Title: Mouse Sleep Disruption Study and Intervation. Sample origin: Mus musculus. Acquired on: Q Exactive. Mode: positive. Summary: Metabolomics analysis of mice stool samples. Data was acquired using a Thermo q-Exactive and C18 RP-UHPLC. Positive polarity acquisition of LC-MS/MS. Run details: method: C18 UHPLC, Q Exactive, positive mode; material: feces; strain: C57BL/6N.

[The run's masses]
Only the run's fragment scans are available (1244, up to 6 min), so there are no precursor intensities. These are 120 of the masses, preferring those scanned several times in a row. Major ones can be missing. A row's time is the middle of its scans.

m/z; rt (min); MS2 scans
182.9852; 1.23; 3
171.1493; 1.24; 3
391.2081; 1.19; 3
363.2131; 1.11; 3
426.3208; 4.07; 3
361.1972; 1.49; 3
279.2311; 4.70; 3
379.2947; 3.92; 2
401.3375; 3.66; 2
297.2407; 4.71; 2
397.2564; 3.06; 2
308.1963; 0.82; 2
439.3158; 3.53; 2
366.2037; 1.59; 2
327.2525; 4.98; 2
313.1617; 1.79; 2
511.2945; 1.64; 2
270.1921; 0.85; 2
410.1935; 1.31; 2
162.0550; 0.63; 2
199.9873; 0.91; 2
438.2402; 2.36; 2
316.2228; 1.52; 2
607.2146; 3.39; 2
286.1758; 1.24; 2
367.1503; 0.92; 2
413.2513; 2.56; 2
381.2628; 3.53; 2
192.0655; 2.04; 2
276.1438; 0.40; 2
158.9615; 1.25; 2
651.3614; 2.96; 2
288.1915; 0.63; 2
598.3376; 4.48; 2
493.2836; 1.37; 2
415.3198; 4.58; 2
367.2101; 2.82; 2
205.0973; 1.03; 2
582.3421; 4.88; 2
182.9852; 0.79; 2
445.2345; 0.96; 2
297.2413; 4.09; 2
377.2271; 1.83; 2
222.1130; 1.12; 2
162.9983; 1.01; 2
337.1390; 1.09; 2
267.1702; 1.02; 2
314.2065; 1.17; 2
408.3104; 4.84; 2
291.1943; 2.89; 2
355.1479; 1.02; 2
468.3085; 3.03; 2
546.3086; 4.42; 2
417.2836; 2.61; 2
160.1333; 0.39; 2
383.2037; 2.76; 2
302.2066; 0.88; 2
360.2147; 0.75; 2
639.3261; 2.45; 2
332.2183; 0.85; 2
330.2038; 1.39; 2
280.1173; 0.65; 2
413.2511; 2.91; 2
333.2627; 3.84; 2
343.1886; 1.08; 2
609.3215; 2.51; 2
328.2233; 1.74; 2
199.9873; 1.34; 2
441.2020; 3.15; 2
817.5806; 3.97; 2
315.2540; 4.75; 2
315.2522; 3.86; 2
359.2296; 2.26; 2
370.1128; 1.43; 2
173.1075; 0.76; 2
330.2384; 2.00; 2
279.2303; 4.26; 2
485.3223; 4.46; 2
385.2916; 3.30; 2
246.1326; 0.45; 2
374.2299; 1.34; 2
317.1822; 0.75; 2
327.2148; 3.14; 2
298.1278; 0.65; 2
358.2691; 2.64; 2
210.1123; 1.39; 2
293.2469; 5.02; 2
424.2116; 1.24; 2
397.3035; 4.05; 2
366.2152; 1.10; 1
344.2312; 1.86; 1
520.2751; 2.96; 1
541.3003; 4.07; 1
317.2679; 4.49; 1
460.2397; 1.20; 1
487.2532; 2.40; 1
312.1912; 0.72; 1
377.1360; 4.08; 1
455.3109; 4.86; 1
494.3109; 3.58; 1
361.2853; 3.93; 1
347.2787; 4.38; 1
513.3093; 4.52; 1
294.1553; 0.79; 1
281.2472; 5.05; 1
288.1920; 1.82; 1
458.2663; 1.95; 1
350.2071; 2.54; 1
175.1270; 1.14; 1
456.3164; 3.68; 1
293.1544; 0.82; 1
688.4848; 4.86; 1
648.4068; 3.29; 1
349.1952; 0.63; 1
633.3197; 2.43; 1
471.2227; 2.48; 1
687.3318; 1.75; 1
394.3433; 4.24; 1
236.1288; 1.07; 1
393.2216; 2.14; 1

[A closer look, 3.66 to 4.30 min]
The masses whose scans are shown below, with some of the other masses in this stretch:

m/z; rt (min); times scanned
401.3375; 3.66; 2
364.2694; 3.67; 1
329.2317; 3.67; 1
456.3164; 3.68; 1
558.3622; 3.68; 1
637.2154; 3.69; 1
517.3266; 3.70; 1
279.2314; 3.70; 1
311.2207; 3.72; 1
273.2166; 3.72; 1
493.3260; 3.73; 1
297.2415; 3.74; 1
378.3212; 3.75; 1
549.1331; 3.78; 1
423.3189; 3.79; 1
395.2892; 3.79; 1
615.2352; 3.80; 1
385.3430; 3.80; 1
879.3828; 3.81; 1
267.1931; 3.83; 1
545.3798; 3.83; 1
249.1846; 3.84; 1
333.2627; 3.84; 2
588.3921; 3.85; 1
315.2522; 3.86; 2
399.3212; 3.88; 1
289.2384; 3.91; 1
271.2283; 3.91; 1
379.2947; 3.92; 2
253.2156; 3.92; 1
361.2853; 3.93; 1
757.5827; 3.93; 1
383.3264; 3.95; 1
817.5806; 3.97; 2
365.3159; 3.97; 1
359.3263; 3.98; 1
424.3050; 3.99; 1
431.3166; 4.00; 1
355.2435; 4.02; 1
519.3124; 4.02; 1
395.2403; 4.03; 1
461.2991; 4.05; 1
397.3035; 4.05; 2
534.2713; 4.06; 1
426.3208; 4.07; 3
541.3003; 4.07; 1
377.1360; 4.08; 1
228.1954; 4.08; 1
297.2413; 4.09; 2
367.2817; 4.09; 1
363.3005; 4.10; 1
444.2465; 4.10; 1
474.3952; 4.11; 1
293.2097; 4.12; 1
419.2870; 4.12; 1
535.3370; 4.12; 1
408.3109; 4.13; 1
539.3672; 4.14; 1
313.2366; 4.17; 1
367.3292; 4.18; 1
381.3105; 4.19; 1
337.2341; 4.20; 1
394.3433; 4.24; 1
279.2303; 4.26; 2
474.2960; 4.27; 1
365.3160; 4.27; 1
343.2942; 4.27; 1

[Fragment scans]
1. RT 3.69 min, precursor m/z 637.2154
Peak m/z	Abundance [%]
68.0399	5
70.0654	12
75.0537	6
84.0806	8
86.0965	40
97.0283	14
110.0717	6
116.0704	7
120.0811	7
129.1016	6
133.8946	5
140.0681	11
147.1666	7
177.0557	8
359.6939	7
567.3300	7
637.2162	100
By mass alone: 120.0811 C8H10N+, 116.0704 C5H10NO2+, 86.0965 C5H12N+, 84.0806 C5H10N+, 70.0654 C4H8N+. Formula: undetermined. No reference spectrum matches.

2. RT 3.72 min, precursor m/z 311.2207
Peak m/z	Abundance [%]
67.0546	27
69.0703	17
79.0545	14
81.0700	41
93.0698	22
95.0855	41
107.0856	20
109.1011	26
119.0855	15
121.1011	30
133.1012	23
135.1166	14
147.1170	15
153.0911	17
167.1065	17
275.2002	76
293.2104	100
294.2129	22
Composition C18H31O4+; not identified further. Likely class: Fatty Acyls.
Peak formulas, by exact mass:
- 67.0546: C5H7+
- 69.0703: C5H9+
- 79.0545: C6H7+
- 81.0700: C6H9+
- 93.0698: C7H9+
- 95.0855: C7H11+
- 107.0856: C8H11+
- 109.1011: C8H13+
- 119.0855: C9H11+
- 121.1011: C9H13+
- 133.1012: C10H13+
- 135.1166: C10H15+
- 147.1170: C11H15+
- 153.0911: C9H13O2+
- 167.1065: C10H15O2+
- 275.2002: C18H27O2+
- 293.2104: C18H29O3+

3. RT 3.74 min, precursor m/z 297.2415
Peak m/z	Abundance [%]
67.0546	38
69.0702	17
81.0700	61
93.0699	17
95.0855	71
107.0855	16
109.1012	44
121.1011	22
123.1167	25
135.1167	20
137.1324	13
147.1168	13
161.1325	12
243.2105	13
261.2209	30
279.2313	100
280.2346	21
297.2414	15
Composition C18H33O3+; not identified further.
Peak formulas, by exact mass:
- 67.0546: C5H7+
- 69.0702: C5H9+
- 81.0700: C6H9+
- 93.0699: C7H9+
- 95.0855: C7H11+
- 107.0855: C8H11+
- 109.1012: C8H13+
- 121.1011: C9H13+
- 123.1167: C9H15+
- 135.1167: C10H15+
- 137.1324: C10H17+
- 147.1168: C11H15+
- 161.1325: C12H17+
- 243.2105: C18H27+
- 261.2209: C18H29O+
- 279.2313: C18H31O2+
- 297.2414: precursor

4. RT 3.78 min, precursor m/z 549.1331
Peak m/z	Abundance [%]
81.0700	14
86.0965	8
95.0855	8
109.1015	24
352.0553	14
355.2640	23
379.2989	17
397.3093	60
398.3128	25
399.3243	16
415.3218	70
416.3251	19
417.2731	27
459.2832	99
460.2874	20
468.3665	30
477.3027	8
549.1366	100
By mass alone: 109.1015 C8H13+, 95.0855 C7H11+, 86.0965 C5H12N+, 81.0700 C6H9+. Formula: undetermined. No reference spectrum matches.

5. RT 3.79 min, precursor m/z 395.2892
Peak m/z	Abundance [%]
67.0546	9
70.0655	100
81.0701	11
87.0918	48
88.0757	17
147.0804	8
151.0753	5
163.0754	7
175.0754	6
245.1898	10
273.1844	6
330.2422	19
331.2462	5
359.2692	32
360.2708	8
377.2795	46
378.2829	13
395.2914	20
Ion C22H39N2O4+, likely [M+H]+ of C22H38N2O4; structure open.
Peak formulas, by exact mass:
- 67.0546: C5H7+
- 70.0655: C4H8N+
- 81.0701: C6H9+
- 87.0918: C4H11N2+
- 88.0757: C4H10NO+
- 147.0804: C10H11O+
- 151.0753: C9H11O2+
- 163.0754: C10H11O2+
- 175.0754: C11H11O2+
- 245.1898: C17H25O+
- 330.2422: C21H32NO2+
- 359.2692: C22H35N2O2+
- 377.2795: C22H37N2O3+
- 395.2914: precursor

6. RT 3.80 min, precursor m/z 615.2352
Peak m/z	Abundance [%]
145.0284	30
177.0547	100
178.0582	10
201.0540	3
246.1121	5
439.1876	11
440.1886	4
Tentative composition C34H35N2O9+.
Peak formulas, by exact mass:
- 145.0284: C9H5O2+
- 177.0547: C10H9O3+
- 246.1121: C14H16NO3+

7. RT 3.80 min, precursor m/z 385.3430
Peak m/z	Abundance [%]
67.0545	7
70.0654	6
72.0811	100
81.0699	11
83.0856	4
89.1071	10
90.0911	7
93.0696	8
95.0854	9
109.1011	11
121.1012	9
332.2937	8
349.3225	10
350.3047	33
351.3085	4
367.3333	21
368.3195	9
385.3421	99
Composition C22H45N2O3+; not identified further.
Peak formulas, by exact mass:
- 67.0545: C5H7+
- 70.0654: C4H8N+
- 72.0811: C4H10N+
- 81.0699: C6H9+
- 83.0856: C6H11+
- 89.1071: C4H13N2+
- 90.0911: C4H12NO+
- 93.0696: C7H9+
- 95.0854: C7H11+
- 109.1011: C8H13+
- 121.1012: C9H13+
- 332.2937: C22H38NO+
- 349.3225: C22H41N2O+
- 350.3047: C22H40NO2+
- 367.3333: C22H43N2O2+
- 385.3421: precursor

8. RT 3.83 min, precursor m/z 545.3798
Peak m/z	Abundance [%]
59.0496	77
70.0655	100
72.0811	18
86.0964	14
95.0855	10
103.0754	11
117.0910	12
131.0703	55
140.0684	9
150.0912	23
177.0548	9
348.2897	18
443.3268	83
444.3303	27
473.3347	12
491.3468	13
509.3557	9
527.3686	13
Ion C28H53N2O8+, likely [M+H]+ of C28H52N2O8; structure open.
Peak formulas, by exact mass:
- 59.0496: C3H7O+
- 70.0655: C4H8N+
- 72.0811: C4H10N+
- 86.0964: C5H12N+
- 95.0855: C7H11+
- 103.0754: C5H11O2+
- 117.0910: C6H13O2+
- 131.0703: C6H11O3+
- 150.0912: C9H12NO+
- 177.0548: C10H9O3+
- 348.2897: C22H38NO2+
- 443.3268: C27H43N2O3+
- 491.3468: C28H47N2O5+
- 509.3557: C28H49N2O6+
- 527.3686: C28H51N2O7+

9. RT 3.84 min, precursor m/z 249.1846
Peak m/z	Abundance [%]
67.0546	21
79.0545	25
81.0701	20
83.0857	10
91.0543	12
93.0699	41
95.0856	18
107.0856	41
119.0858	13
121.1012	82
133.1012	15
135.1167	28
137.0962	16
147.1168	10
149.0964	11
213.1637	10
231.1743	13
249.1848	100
Composition C16H25O2+; not identified further.
Peak formulas, by exact mass:
- 67.0546: C5H7+
- 79.0545: C6H7+
- 81.0701: C6H9+
- 83.0857: C6H11+
- 91.0543: C7H7+
- 93.0699: C7H9+
- 95.0856: C7H11+
- 107.0856: C8H11+
- 119.0858: C9H11+
- 121.1012: C9H13+
- 133.1012: C10H13+
- 135.1167: C10H15+
- 137.0962: C9H13O+
- 147.1168: C11H15+
- 149.0964: C10H13O+
- 213.1637: C16H21+
- 231.1743: C16H23O+
- 249.1848: precursor

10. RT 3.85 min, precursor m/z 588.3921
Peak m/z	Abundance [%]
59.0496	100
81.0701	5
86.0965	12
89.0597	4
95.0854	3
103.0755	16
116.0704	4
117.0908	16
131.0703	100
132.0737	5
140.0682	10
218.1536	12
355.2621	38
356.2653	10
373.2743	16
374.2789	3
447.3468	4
Tentative composition C34H54NO7+. This spectrum alone may not be enough to confirm it.
Peak formulas, by exact mass:
- 59.0496: C3H7O+
- 81.0701: C6H9+
- 103.0755: C5H11O2+
- 117.0908: C6H13O2+
- 131.0703: C6H11O3+
- 218.1536: C14H20NO+
- 355.2621: C24H35O2+
- 373.2743: C24H37O3+

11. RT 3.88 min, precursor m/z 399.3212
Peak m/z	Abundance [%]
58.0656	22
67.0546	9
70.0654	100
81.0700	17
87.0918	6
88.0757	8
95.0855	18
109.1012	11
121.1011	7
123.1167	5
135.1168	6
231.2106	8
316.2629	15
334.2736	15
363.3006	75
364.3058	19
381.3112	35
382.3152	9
Ion C22H43N2O4+, likely [M+H]+ of C22H42N2O4; structure open.
Peak formulas, by exact mass:
- 58.0656: C3H8N+
- 67.0546: C5H7+
- 70.0654: C4H8N+
- 81.0700: C6H9+
- 87.0918: C4H11N2+
- 88.0757: C4H10NO+
- 95.0855: C7H11+
- 109.1012: C8H13+
- 121.1011: C9H13+
- 123.1167: C9H15+
- 135.1168: C10H15+
- 316.2629: C21H34NO+
- 334.2736: C21H36NO2+
- 363.3006: C22H39N2O2+
- 381.3112: C22H41N2O3+

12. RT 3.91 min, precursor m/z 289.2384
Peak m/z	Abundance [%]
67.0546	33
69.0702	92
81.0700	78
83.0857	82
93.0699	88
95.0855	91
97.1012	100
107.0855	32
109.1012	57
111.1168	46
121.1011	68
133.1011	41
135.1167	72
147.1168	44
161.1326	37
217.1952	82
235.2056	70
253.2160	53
Ion C16H33O4+, likely [M+H]+ of C16H32O4; structure open. Likely class: Fatty Acyls.
Peak formulas, by exact mass:
- 67.0546: C5H7+
- 69.0702: C5H9+
- 81.0700: C6H9+
- 83.0857: C6H11+
- 93.0699: C7H9+
- 95.0855: C7H11+
- 97.1012: C7H13+
- 107.0855: C8H11+
- 109.1012: C8H13+
- 111.1168: C8H15+
- 121.1011: C9H13+
- 133.1011: C10H13+
- 135.1167: C10H15+
- 147.1168: C11H15+
- 217.1952: C16H25+
- 235.2056: C16H27O+
- 253.2160: C16H29O2+
Possible structures for C16H32O4 [M+H]+ (probability):
- 10,16-dihydroxyhexadecanoic acid, O=C(O)CCCCCCCCC(O)CCCCCCO 0.13
- 9,16-dihydroxy-palmitic acid, O=C(O)CCCCCCCC(O)CCCCCCCO 0.05
- 11,16-dihydroxyhexadecanoic acid, O=C(O)CCCCCCCCCC(O)CCCCCO 0.03
- not listed 0.79

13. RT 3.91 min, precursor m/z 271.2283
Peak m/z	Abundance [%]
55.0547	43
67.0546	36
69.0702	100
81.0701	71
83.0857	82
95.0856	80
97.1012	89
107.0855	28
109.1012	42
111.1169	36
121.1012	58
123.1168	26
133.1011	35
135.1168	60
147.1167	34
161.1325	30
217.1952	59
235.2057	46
Appears at about the same time as scan 12, and the two masses fit one molecule, C16H32O4, as [M+H]+ there and [M+H-H2O]+ here. The ion is then C16H31O3+.
Peak formulas, by exact mass:
- 55.0547: C4H7+
- 67.0546: C5H7+
- 69.0702: C5H9+
- 81.0701: C6H9+
- 83.0857: C6H11+
- 95.0856: C7H11+
- 97.1012: C7H13+
- 107.0855: C8H11+
- 109.1012: C8H13+
- 111.1169: C8H15+
- 121.1012: C9H13+
- 123.1168: C9H15+
- 133.1011: C10H13+
- 135.1168: C10H15+
- 147.1167: C11H15+
- 217.1952: C16H25+
- 235.2057: C16H27O+

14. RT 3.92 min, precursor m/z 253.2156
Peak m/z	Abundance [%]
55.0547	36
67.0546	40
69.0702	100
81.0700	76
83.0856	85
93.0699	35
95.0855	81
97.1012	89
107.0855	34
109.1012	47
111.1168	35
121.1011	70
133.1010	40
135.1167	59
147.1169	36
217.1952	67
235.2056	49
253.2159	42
Comes out with scan 12, and together they fit one molecule, C16H32O4, as [M+H]+ there and [M+H-2H2O]+ here. That would make the ion C16H29O2+.
Peak formulas, by exact mass:
- 55.0547: C4H7+
- 67.0546: C5H7+
- 69.0702: C5H9+
- 81.0700: C6H9+
- 83.0856: C6H11+
- 93.0699: C7H9+
- 95.0855: C7H11+
- 97.1012: C7H13+
- 107.0855: C8H11+
- 109.1012: C8H13+
- 111.1168: C8H15+
- 121.1011: C9H13+
- 133.1010: C10H13+
- 135.1167: C10H15+
- 217.1952: C16H25+
- 235.2056: C16H27O+
- 253.2159: precursor

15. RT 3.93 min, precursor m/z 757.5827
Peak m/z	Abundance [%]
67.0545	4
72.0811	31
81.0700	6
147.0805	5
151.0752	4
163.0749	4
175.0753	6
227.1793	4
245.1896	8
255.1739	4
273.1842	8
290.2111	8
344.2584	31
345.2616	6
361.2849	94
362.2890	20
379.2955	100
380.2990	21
Tentative composition C44H77N4O6+.
Peak formulas, by exact mass:
- 72.0811: C4H10N+
- 81.0700: C6H9+
- 147.0805: C10H11O+
- 151.0752: C9H11O2+
- 175.0753: C11H11O2+
- 227.1793: C17H23+
- 245.1896: C17H25O+
- 255.1739: C18H23O+
- 273.1842: C18H25O2+
- 290.2111: C18H28NO2+
- 344.2584: C22H34NO2+
- 361.2849: C22H37N2O2+
- 379.2955: C22H39N2O3+

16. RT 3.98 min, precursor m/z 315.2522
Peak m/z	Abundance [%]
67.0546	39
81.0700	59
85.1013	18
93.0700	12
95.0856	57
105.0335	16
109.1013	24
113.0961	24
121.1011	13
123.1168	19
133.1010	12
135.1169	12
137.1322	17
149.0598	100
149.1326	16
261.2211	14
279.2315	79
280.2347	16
Ion C18H35O4+, likely [M+H]+ of C18H34O4; structure open. Likely class: Fatty Acyls.
Peak formulas, by exact mass:
- 67.0546: C5H7+
- 81.0700: C6H9+
- 85.1013: C6H13+
- 93.0700: C7H9+
- 95.0856: C7H11+
- 105.0335: C7H5O+
- 109.1013: C8H13+
- 113.0961: C7H13O+
- 121.1011: C9H13+
- 123.1168: C9H15+
- 133.1010: C10H13+
- 135.1169: C10H15+
- 137.1322: C10H17+
- 149.1326: C11H17+
- 261.2211: C18H29O+
- 279.2315: C18H31O2+

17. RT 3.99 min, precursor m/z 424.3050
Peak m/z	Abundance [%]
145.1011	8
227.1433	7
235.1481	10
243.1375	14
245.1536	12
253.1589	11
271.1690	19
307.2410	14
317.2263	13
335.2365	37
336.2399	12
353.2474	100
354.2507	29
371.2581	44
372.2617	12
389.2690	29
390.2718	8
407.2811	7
Tentatively 7-Ketodeoxycholic acid, CC(CCC(=O)O)C1CCC2C3C(=O)CC4CC(O)CCC4(C)C3CC(O)C12C (C24H38O5, [M+NH4]+). Likely class: Steroids and steroid derivatives.
Peak formulas, by exact mass:
- 145.1011: C11H13+
- 227.1433: C16H19O+
- 307.2410: C23H31+
- 335.2365: C24H31O+
- 353.2474: C24H33O2+
- 371.2581: C24H35O3+
- 389.2690: C24H37O4+
- 407.2811: C24H39O5+
Possible structures for C24H38O5 [M+NH4]+ (probability):
- 7-Ketodeoxycholic acid, CC(CCC(=O)O)C1CCC2C3C(=O)CC4CC(O)CCC4(C)C3CC(O)C12C 0.66
- not listed 0.34

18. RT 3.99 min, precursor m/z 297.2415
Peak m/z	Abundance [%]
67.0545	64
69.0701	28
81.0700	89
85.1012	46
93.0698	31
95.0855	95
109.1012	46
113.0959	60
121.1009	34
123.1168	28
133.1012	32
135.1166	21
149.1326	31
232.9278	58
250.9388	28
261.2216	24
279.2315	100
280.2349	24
Lipid FA 18:1;O2 (C18H34O4, [M+H-H2O]+), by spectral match. Belongs to fatty acid.
Peak formulas, by exact mass:
- 67.0545: C5H7+
- 69.0701: C5H9+
- 81.0700: C6H9+
- 85.1012: C6H13+
- 93.0698: C7H9+
- 95.0855: C7H11+
- 109.1012: C8H13+
- 113.0959: C7H13O+
- 121.1009: C9H13+
- 123.1168: C9H15+
- 133.1012: C10H13+
- 135.1166: C10H15+
- 149.1326: C11H17+
- 261.2216: C18H29O+
- 279.2315: C18H31O2+

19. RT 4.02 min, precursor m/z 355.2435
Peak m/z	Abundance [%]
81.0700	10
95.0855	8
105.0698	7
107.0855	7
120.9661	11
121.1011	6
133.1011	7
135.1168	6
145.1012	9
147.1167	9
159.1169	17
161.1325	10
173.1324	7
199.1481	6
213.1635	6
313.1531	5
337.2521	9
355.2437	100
By mass alone: 173.1324 C13H17+, 161.1325 C12H17+, 159.1169 C12H15+, 147.1167 C11H15+, 145.1012 C11H13+, 135.1168 C10H15+, 133.1011 C10H13+, 121.1011 C9H13+, 107.0855 C8H11+, 105.0698 C8H9+, 95.0855 C7H11+, 81.0700 C6H9+. Formula: undetermined. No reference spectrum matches.

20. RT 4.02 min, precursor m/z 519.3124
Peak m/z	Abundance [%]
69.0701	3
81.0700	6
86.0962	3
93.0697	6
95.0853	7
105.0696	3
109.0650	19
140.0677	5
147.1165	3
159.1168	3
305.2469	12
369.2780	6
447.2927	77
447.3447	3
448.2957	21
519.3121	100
Ion C24H48NaO10+, likely [M+Na]+ of C24H48O10; structure open. This ion alone may not settle the call.
Peak formulas, by exact mass:
- 81.0700: C6H9+
- 93.0697: C7H9+
- 95.0853: C7H11+
- 109.0650: C7H9O+
- 305.2469: C18H34NaO2+
- 519.3121: precursor

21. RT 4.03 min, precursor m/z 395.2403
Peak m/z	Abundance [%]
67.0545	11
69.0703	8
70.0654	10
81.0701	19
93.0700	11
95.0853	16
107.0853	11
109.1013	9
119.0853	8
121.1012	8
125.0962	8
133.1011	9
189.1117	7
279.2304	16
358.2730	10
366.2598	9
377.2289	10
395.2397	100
Precursor loses H2O to 377.2289. By mass alone: 133.1011 C10H13+, 121.1012 C9H13+, 119.0853 C9H11+, 109.1013 C8H13+, 107.0853 C8H11+, 95.0853 C7H11+, 93.0700 C7H9+, 81.0701 C6H9+, 70.0654 C4H8N+, 69.0703 C5H9+, 67.0545 C5H7+. Formula: undetermined. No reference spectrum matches.

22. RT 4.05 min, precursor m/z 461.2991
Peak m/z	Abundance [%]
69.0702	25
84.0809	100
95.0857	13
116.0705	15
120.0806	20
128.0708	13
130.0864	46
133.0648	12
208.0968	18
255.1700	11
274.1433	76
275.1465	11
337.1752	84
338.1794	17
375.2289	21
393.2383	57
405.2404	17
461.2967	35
Ion C26H41N2O5+, likely [M+H]+ of C26H40N2O5; structure open.
Peak formulas, by exact mass:
- 69.0702: C5H9+
- 84.0809: C5H10N+
- 95.0857: C7H11+
- 116.0705: C5H10NO2+
- 120.0806: C8H10N+
- 128.0708: C6H10NO2+
- 130.0864: C6H12NO2+
- 133.0648: C9H9O+
- 208.0968: C11H14NO3+
- 255.1700: C13H23N2O3+
- 274.1433: C16H20NO3+
- 337.1752: C17H25N2O5+
- 393.2383: C21H33N2O5+
- 405.2404: C22H33N2O5+
- 461.2967: precursor

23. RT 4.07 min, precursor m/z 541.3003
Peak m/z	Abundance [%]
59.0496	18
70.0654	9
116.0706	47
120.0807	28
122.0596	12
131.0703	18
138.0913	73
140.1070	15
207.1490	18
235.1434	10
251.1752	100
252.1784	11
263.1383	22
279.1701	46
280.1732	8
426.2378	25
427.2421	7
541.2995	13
Ion C29H41N4O6+, likely [M+H]+ of C29H40N4O6; structure open.
Peak formulas, by exact mass:
- 59.0496: C3H7O+
- 70.0654: C4H8N+
- 116.0706: C5H10NO2+
- 120.0807: C8H10N+
- 122.0596: C7H8NO+
- 131.0703: C6H11O3+
- 138.0913: C8H12NO+
- 140.1070: C8H14NO+
- 207.1490: C12H19N2O+
- 235.1434: C13H19N2O2+
- 251.1752: C14H23N2O2+
- 263.1383: C14H19N2O3+
- 279.1701: C15H23N2O3+
- 426.2378: C24H32N3O4+
- 541.2995: precursor

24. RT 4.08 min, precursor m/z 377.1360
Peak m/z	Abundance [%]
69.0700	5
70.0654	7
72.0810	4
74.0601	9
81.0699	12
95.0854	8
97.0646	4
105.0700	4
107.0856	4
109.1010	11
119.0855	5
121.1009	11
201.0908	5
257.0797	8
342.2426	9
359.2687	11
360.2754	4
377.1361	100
By mass alone: 121.1009 C9H13+, 119.0855 C9H11+, 109.1010 C8H13+, 107.0856 C8H11+, 105.0700 C8H9+, 95.0854 C7H11+, 81.0699 C6H9+, 74.0601 C3H8NO+, 72.0810 C4H10N+, 70.0654 C4H8N+, 69.0700 C5H9+. Formula: undetermined. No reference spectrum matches.

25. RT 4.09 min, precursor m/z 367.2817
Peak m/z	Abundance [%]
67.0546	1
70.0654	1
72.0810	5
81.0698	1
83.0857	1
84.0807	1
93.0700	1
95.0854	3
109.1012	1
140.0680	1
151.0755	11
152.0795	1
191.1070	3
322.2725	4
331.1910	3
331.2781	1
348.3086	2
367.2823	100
By mass alone: 109.1012 C8H13+, 95.0854 C7H11+, 93.0700 C7H9+, 84.0807 C5H10N+, 83.0857 C6H11+, 81.0698 C6H9+, 72.0810 C4H10N+, 70.0654 C4H8N+, 67.0546 C5H7+. Formula: undetermined. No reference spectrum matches.

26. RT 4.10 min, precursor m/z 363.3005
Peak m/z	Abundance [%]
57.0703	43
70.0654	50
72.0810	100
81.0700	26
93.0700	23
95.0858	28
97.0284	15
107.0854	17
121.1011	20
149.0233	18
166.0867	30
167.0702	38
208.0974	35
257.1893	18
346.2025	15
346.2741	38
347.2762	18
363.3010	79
Tentative composition C22H39N2O2+.
Peak formulas, by exact mass:
- 57.0703: C4H9+
- 70.0654: C4H8N+
- 72.0810: C4H10N+
- 81.0700: C6H9+
- 93.0700: C7H9+
- 95.0858: C7H11+
- 97.0284: C5H5O2+
- 107.0854: C8H11+
- 121.1011: C9H13+
- 166.0867: C9H12NO2+
- 346.2741: C22H36NO2+
- 363.3010: precursor

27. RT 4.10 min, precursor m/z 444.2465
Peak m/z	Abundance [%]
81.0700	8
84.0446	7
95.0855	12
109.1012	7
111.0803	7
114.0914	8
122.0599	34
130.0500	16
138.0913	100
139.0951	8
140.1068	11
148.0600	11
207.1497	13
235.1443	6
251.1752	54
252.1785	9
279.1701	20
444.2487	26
By mass alone: 130.0500 C5H8NO3+, 109.1012 C8H13+, 95.0855 C7H11+, 84.0446 C4H6NO+, 81.0700 C6H9+. Formula: undetermined. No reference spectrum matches.

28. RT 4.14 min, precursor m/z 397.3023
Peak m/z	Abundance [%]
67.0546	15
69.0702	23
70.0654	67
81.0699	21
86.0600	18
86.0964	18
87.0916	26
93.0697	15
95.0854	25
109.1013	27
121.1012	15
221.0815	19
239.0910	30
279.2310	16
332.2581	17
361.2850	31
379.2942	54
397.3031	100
Tentative composition C22H41N2O4+.
Peak formulas, by exact mass:
- 67.0546: C5H7+
- 69.0702: C5H9+
- 70.0654: C4H8N+
- 81.0699: C6H9+
- 86.0600: C4H8NO+
- 86.0964: C5H12N+
- 87.0916: C4H11N2+
- 93.0697: C7H9+
- 95.0854: C7H11+
- 109.1013: C8H13+
- 121.1012: C9H13+
- 279.2310: C18H31O2+
- 332.2581: C21H34NO2+
- 361.2850: C22H37N2O2+
- 379.2942: C22H39N2O3+
- 397.3031: precursor

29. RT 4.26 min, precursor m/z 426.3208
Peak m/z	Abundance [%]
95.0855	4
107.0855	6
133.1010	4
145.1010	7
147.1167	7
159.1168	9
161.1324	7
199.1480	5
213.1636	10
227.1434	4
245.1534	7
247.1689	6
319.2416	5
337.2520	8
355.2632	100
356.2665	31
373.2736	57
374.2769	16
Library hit: cholic acid; C24H40O5; [M+NH4]+; CC12CCC(O)CC1CC(O)C1C2CC(O)C2(C)C(C(C)CCC(=O)O)CCC12. Belongs to Lipids and lipid-like molecules / Steroids and steroid derivatives.
Peak formulas, by exact mass:
- 95.0855: C7H11+
- 107.0855: C8H11+
- 133.1010: C10H13+
- 145.1010: C11H13+
- 147.1167: C11H15+
- 159.1168: C12H15+
- 161.1324: C12H17+
- 199.1480: C15H19+
- 213.1636: C16H21+
- 227.1434: C16H19O+
- 337.2520: C24H33O+
- 355.2632: C24H35O2+
- 373.2736: C24H37O3+

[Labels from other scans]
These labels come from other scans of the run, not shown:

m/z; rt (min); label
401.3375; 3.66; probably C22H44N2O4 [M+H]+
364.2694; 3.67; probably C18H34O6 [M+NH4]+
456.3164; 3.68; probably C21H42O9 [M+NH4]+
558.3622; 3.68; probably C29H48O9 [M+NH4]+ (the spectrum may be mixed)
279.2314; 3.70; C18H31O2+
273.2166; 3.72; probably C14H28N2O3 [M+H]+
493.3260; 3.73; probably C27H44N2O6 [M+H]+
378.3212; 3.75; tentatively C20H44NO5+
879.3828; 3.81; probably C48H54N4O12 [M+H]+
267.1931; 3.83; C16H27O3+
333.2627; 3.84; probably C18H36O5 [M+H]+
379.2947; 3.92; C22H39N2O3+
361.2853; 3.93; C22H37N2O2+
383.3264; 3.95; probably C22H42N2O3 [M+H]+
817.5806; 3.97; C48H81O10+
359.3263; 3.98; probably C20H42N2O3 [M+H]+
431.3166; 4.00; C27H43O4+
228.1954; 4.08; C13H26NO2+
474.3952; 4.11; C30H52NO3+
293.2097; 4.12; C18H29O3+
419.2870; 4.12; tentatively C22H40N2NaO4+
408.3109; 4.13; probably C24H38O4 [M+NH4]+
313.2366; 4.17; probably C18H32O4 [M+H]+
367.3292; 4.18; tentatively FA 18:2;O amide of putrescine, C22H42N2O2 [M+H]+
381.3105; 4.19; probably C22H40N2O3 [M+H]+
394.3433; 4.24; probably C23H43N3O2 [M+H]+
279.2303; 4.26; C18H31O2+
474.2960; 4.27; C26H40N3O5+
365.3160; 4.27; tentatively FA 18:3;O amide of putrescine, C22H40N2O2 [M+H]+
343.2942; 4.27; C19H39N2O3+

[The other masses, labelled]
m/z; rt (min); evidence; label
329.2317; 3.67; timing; probably [M+H-H2O]+ of the molecule that gives 364.2694 (C18H34O6)
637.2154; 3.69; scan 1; no label
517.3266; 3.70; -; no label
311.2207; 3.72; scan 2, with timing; probably [M+H-2H2O]+ of the molecule that gives 364.2694 (C18H34O6)
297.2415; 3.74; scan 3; C18H33O3+
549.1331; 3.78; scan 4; no label
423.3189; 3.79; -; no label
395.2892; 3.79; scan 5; probably C22H38N2O4 [M+H]+
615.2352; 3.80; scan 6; tentatively C34H35N2O9+
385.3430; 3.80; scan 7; C22H45N2O3+
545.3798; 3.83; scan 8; probably C28H52N2O8 [M+H]+
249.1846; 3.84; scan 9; C16H25O2+
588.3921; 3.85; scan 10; tentatively C34H54NO7+
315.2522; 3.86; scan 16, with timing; probably [M+H-H2O]+ of the molecule that gives 333.2627 (C18H36O5)
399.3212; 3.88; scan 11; probably C22H42N2O4 [M+H]+
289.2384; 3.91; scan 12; probably C16H32O4 [M+H]+
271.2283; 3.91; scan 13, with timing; probably [M+H-H2O]+ of the molecule that gives 289.2384 (C16H32O4)
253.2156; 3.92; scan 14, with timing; probably [M+H-2H2O]+ of the molecule that gives 289.2384 (C16H32O4)
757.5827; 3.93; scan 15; tentatively C44H77N4O6+
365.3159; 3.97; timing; probably [M+H-H2O]+ of the molecule that gives 383.3264 (C22H42N2O3)
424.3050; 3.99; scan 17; tentatively 7-Ketodeoxycholic acid, C24H38O5 [M+NH4]+
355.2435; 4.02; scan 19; no label
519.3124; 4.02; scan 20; probably C24H48O10 [M+Na]+
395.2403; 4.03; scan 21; no label
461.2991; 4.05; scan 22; probably C26H40N2O5 [M+H]+
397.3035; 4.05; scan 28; tentatively C22H41N2O4+
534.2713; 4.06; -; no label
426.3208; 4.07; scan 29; putatively cholic acid, C24H40O5 [M+NH4]+
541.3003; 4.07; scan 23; probably C29H40N4O6 [M+H]+
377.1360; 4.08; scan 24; no label
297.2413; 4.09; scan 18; putatively FA 18:1;O2, C18H34O4 [M+H-H2O]+
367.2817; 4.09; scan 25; no label
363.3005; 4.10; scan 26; tentatively C22H39N2O2+
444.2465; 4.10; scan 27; no label
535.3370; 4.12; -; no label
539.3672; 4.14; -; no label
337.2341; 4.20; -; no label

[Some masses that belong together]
- At 3.67 min, 3 masses probably come from one molecule, C18H34O6: 364.2694 [M+NH4]+, 329.2317 [M+H-H2O]+ and 311.2207 [M+H-2H2O]+.
- At 3.84 min, 2 masses probably come from one molecule, C18H36O5: 333.2627 [M+H]+ and 315.2522 [M+H-H2O]+.
- At 3.91 min, 3 masses probably come from one molecule, C16H32O4: 289.2384 [M+H]+, 271.2283 [M+H-H2O]+ and 253.2156 [M+H-2H2O]+.
- At 3.95 min, 2 masses probably come from one molecule, C22H42N2O3: 383.3264 [M+H]+ and 365.3159 [M+H-H2O]+.